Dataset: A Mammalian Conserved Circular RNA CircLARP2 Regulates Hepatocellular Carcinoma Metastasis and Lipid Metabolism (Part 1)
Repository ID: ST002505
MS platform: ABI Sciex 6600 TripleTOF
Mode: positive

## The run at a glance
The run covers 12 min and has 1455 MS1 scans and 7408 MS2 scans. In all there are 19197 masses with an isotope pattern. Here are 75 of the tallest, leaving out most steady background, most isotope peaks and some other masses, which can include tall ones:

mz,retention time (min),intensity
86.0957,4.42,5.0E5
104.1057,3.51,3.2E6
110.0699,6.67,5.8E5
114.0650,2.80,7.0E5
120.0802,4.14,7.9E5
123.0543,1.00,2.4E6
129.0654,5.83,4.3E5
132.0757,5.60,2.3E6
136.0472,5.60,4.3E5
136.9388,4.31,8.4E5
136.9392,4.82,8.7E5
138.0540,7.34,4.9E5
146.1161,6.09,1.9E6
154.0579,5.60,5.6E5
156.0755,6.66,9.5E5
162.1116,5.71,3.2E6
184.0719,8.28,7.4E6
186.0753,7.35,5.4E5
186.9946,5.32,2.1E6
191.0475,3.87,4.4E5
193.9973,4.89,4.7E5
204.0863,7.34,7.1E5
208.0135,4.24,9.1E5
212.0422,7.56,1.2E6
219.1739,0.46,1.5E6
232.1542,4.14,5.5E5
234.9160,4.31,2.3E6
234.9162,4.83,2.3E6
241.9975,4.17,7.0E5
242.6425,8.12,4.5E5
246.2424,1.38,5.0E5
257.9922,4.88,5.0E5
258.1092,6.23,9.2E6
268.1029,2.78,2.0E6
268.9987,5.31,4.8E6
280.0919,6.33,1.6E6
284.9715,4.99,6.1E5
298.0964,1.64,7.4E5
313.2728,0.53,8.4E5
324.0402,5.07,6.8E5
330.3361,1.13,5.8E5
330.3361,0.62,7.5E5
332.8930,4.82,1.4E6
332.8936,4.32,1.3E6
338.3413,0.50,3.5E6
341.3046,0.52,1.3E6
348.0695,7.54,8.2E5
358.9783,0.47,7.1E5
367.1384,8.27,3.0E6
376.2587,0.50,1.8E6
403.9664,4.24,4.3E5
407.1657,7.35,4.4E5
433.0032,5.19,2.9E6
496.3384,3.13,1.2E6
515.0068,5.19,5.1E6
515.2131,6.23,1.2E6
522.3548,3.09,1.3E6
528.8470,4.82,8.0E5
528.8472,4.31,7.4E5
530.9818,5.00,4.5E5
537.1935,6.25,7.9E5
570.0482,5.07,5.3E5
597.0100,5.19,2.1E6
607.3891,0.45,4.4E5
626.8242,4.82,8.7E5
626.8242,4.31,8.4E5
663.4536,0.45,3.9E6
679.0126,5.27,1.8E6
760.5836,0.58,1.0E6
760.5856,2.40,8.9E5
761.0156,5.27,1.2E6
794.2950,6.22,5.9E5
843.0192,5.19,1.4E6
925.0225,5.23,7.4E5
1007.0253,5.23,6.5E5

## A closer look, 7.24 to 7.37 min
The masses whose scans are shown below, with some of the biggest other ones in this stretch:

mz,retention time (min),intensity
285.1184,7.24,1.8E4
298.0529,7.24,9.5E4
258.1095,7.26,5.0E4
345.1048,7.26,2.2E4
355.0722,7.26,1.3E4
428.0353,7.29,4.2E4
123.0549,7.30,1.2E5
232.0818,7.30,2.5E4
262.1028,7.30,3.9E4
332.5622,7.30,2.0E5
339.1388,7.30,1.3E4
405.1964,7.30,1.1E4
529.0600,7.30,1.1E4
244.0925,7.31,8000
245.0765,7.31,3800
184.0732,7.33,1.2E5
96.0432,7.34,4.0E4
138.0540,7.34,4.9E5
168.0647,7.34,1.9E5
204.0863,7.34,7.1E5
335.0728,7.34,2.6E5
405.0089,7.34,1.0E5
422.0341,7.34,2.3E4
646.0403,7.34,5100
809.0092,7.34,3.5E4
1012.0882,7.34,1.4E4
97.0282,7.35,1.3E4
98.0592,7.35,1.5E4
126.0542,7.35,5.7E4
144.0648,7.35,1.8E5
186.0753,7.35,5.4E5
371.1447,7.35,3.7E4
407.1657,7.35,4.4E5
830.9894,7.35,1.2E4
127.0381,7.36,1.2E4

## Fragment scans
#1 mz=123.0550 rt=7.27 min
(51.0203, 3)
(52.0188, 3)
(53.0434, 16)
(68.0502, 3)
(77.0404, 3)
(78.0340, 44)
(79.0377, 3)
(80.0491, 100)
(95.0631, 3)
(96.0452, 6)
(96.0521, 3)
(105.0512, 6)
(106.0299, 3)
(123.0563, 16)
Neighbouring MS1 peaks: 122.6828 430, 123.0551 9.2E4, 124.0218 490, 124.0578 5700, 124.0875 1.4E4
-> [M+H]+, C6H6N2O, N=C(O)c1cccnc1, Nicotinamide [level 2]. Belongs to Pyridines and derivatives.
Peak assignments:
78.0340 = C5H4N+ (loss of CH3NO)
80.0491 = C5H6N+ (loss of HNCO)
96.0452 = C5H6NO+ (loss of HCN)
106.0299 = C6H4NO+ (loss of NH3)
123.0563 = C6H7N2O+ (precursor)

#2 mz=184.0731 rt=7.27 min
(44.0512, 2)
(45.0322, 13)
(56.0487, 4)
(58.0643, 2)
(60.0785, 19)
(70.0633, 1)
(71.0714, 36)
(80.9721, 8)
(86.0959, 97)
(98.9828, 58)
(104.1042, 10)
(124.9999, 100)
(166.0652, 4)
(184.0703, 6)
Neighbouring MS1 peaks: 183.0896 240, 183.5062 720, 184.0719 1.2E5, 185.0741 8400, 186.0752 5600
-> The ion is C5H15NO4P+. Confidence 1.00.
Peak assignments:
45.0322 = C2H5O+
80.9721 = H2O3P+
86.0959 = C5H12N+ (loss of H3PO4)
98.9828 = H4O4P+ (loss of C5H11N)
124.9999 = C2H6O4P+ (loss of C3H9N)

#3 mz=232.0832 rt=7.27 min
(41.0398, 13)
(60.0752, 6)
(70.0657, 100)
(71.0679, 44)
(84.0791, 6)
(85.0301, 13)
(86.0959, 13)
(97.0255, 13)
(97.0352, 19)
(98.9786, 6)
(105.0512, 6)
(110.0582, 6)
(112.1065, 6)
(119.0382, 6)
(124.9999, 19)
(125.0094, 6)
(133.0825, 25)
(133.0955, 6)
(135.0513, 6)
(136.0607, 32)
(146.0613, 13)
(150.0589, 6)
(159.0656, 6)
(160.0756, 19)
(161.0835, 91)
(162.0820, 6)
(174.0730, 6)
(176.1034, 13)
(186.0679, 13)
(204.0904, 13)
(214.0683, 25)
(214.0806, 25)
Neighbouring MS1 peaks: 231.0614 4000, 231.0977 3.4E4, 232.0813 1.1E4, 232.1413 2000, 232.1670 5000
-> Ion formula probably C10H10N5O2+. This spectrum alone may not be enough to confirm it.

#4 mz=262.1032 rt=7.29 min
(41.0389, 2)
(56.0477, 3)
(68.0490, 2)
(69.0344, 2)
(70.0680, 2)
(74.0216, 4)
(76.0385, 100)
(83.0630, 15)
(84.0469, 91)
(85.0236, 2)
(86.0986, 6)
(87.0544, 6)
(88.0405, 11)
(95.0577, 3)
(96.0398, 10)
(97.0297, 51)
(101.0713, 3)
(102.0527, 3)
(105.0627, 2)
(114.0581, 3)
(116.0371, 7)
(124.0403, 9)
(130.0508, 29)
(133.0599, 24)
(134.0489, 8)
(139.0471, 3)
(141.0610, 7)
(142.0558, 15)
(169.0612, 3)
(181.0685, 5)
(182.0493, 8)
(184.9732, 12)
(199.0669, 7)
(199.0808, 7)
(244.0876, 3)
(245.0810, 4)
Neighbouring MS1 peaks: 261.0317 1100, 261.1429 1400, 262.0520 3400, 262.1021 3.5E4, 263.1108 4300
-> Losses from the precursor: C5H7NO3 to 133.0599. Fragments with one fitting formula: 88.0405 C3H6NO2+, 87.0544 C3H7N2O+, 76.0385 C2H6NO2+.

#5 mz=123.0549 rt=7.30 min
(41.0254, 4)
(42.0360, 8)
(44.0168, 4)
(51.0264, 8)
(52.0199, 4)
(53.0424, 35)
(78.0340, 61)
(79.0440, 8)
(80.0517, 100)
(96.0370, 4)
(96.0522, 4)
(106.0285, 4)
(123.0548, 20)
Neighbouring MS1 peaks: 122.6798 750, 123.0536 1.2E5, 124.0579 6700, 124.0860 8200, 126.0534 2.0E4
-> C6H6N2O, seen as [M+H]+. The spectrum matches Nicotinamide, N=C(O)c1cccnc1 (MSI level 2). (Pyridines and derivatives).
Peak assignments:
78.0340 = C5H4N+ (loss of CH3NO)
123.0548 = C6H7N2O+ (precursor)

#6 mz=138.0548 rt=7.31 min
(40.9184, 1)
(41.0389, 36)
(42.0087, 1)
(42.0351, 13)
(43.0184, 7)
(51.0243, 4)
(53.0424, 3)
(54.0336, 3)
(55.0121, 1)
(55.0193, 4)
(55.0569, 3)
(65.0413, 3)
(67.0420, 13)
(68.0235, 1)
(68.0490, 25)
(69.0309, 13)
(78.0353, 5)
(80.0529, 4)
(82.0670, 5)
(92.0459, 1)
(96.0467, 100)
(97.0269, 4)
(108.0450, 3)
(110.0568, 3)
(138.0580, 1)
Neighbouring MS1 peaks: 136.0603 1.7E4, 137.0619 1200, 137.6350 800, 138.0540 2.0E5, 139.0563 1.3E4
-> The ion is C7H8NO2+. Possibly formed in the source. Much of the strong signal is not assigned to this ion.

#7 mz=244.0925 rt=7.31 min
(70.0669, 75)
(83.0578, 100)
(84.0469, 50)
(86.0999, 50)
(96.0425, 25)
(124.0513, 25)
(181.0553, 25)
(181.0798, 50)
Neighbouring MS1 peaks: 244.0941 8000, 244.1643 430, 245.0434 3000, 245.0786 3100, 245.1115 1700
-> Ion formula probably C9H14N3O5+. Another ion of the same compound would help confirm this. Much of the strong signal is not assigned to this ion.

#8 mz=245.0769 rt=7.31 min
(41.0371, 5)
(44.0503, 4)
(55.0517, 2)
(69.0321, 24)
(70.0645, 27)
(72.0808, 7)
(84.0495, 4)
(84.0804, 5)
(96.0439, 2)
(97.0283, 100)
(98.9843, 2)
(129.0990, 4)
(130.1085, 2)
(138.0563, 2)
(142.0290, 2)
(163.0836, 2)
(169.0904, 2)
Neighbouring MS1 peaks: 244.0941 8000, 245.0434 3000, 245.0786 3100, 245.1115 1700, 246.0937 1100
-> Ion formula probably C9H13N2O6+. Another ion of the same compound would help confirm this. Confidence 0.69. The spectrum may be mixed.
Peak assignments:
41.0371 = C3H5+
69.0321 = C4H5O+
70.0645 = C4H8N+
72.0808 = C4H10N+
84.0804 = C5H10N+
97.0283 = C5H5O2+

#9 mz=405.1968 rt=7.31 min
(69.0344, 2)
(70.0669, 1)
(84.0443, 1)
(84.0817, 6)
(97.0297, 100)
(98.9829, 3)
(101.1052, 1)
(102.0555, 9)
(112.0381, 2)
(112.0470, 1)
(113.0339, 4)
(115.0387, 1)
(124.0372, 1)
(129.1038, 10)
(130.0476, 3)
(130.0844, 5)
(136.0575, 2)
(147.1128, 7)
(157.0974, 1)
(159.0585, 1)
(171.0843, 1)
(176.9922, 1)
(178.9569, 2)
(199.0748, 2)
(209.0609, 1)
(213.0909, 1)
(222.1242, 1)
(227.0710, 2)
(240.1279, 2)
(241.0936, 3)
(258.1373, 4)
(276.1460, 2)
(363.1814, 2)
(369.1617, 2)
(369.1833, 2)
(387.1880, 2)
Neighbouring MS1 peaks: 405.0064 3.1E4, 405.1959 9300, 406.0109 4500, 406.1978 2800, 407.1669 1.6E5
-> Fragments with one fitting formula: 102.0555 C4H8NO2+, 84.0817 C5H10N+. The spectrum may be mixed.

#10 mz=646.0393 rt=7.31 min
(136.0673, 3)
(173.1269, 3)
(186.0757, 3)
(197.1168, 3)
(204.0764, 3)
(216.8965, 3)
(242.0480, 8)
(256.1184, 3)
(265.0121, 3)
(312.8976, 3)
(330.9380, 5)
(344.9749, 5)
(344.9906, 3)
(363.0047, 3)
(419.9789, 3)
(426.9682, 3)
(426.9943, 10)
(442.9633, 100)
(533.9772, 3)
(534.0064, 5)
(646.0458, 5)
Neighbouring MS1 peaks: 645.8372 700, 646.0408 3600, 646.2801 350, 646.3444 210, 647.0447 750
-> Reads as inorganic or metal-containing ion. Confidence 0.80.

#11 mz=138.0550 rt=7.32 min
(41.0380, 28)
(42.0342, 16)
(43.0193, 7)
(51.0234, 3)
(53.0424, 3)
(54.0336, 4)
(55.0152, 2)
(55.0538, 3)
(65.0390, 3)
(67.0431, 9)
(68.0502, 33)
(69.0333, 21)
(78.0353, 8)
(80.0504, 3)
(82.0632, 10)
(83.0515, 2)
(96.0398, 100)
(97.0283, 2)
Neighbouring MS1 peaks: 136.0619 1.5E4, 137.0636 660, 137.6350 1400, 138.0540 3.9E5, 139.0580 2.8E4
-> The ion is C7H8NO2+. Much of the strong signal is not assigned to this ion.

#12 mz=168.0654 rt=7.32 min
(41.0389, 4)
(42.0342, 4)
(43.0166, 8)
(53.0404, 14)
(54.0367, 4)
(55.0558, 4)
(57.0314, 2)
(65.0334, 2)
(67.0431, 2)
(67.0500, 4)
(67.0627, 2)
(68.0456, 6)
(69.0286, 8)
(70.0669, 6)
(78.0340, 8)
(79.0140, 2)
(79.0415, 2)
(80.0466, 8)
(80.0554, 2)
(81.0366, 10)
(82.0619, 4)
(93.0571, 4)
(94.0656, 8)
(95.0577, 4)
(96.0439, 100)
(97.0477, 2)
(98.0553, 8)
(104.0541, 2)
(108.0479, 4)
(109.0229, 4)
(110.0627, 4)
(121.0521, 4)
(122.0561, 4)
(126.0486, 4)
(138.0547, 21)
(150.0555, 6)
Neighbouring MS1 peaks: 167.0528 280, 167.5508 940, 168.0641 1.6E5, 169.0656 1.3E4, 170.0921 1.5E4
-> The ion is C8H10NO3+. Confidence 0.99.
Peak assignments:
43.0166 = C2H3O+
78.0340 = C5H4N+ (loss of C3H6O3)
94.0656 = C6H8N+ (loss of C2H2O3)
96.0439 = C5H6NO+ (loss of C3H4O2)
138.0547 = C7H8NO2+ (loss of CH2O)
150.0555 = C8H8NO2+ (loss of H2O)

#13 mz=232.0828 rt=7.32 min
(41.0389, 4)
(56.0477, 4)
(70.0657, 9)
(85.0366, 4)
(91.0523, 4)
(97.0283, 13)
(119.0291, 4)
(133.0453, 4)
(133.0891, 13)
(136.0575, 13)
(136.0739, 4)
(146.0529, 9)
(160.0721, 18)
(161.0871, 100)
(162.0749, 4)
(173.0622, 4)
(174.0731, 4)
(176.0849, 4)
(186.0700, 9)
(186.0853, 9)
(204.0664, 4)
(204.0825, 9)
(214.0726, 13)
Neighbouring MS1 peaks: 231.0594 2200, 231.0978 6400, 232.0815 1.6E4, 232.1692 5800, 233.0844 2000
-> Ion formula probably C10H10N5O2+. Another ion of the same compound would help confirm this. Much of the strong signal is not assigned to this ion.

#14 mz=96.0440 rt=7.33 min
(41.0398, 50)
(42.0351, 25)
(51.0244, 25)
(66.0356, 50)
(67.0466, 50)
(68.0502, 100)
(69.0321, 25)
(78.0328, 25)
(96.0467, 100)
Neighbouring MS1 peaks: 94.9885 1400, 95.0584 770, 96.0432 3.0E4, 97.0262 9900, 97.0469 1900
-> Elutes with scan 12, whose fragments include this mass, so it may be a piece formed before the scan. From this scan alone: Losses from the precursor: H2O to 78.0328, HCN to 69.0321, CO to 68.0502. Fragments with one fitting formula: 68.0502 C4H6N+, 42.0351 C2H4N+, 41.0398 C3H5+.

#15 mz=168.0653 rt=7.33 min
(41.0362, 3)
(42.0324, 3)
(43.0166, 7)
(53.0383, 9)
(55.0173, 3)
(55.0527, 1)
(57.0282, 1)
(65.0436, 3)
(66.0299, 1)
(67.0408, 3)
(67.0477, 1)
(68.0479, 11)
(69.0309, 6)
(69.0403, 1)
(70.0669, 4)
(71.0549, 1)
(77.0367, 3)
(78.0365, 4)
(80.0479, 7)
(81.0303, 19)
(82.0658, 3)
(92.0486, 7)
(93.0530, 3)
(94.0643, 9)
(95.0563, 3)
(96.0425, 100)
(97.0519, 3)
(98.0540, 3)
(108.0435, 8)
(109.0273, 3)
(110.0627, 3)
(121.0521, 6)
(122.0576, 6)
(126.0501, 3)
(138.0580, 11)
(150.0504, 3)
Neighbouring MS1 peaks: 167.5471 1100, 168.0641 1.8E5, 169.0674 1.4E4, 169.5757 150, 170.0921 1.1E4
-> The ion is C8H10NO3+. Much of the strong signal is not assigned to this ion.

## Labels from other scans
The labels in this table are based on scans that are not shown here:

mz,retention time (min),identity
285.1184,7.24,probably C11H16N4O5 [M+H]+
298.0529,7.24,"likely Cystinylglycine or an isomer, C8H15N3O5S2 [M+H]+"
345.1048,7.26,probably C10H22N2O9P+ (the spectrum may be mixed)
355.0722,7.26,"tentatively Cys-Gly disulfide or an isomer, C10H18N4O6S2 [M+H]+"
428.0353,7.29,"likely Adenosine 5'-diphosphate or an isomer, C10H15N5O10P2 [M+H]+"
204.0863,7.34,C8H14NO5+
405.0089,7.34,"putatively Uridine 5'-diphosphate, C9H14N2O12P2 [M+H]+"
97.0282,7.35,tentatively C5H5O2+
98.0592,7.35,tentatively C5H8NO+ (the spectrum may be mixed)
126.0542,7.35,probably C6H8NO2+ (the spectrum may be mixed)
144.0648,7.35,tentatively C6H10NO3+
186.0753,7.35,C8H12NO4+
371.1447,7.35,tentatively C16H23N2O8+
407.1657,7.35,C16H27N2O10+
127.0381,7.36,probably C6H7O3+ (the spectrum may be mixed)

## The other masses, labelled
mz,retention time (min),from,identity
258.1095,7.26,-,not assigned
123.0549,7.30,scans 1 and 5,"putatively Nicotinamide, C6H6N2O [M+H]+"
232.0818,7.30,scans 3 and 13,tentatively C10H10N5O2+
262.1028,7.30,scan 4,not assigned
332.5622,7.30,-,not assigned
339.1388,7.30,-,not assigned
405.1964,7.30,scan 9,not assigned
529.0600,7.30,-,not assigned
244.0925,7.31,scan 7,tentatively C9H14N3O5+ (the spectrum may be mixed)
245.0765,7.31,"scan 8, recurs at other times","tentatively C9H13N2O6+ (the spectrum may be mixed) (perhaps background, or a peak's tail)"
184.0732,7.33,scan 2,C5H15NO4P+
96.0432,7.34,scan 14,not assigned
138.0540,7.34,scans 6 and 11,probably C7H8NO2+ (the spectrum may be mixed)
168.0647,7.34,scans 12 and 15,C8H10NO3+
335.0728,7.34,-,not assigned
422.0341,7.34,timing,probably [M+NH4]+ of the molecule that gives 405.0089 (putatively Uridine 5'-diphosphate)
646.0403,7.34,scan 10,probably an inorganic or metal-containing ion
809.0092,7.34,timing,probably [2M+H]+ of the molecule that gives 405.0089 (putatively Uridine 5'-diphosphate)
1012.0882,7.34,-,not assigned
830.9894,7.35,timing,probably [2M+Na]+ of the molecule that gives 405.0089 (putatively Uridine 5'-diphosphate)

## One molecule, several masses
- At 7.34 min, 4 masses probably come from one molecule, putatively Uridine 5'-diphosphate (C9H14N2O12P2): 405.0089 [M+H]+, 422.0341 [M+NH4]+, 809.0092 [2M+H]+ and 830.9894 [2M+Na]+.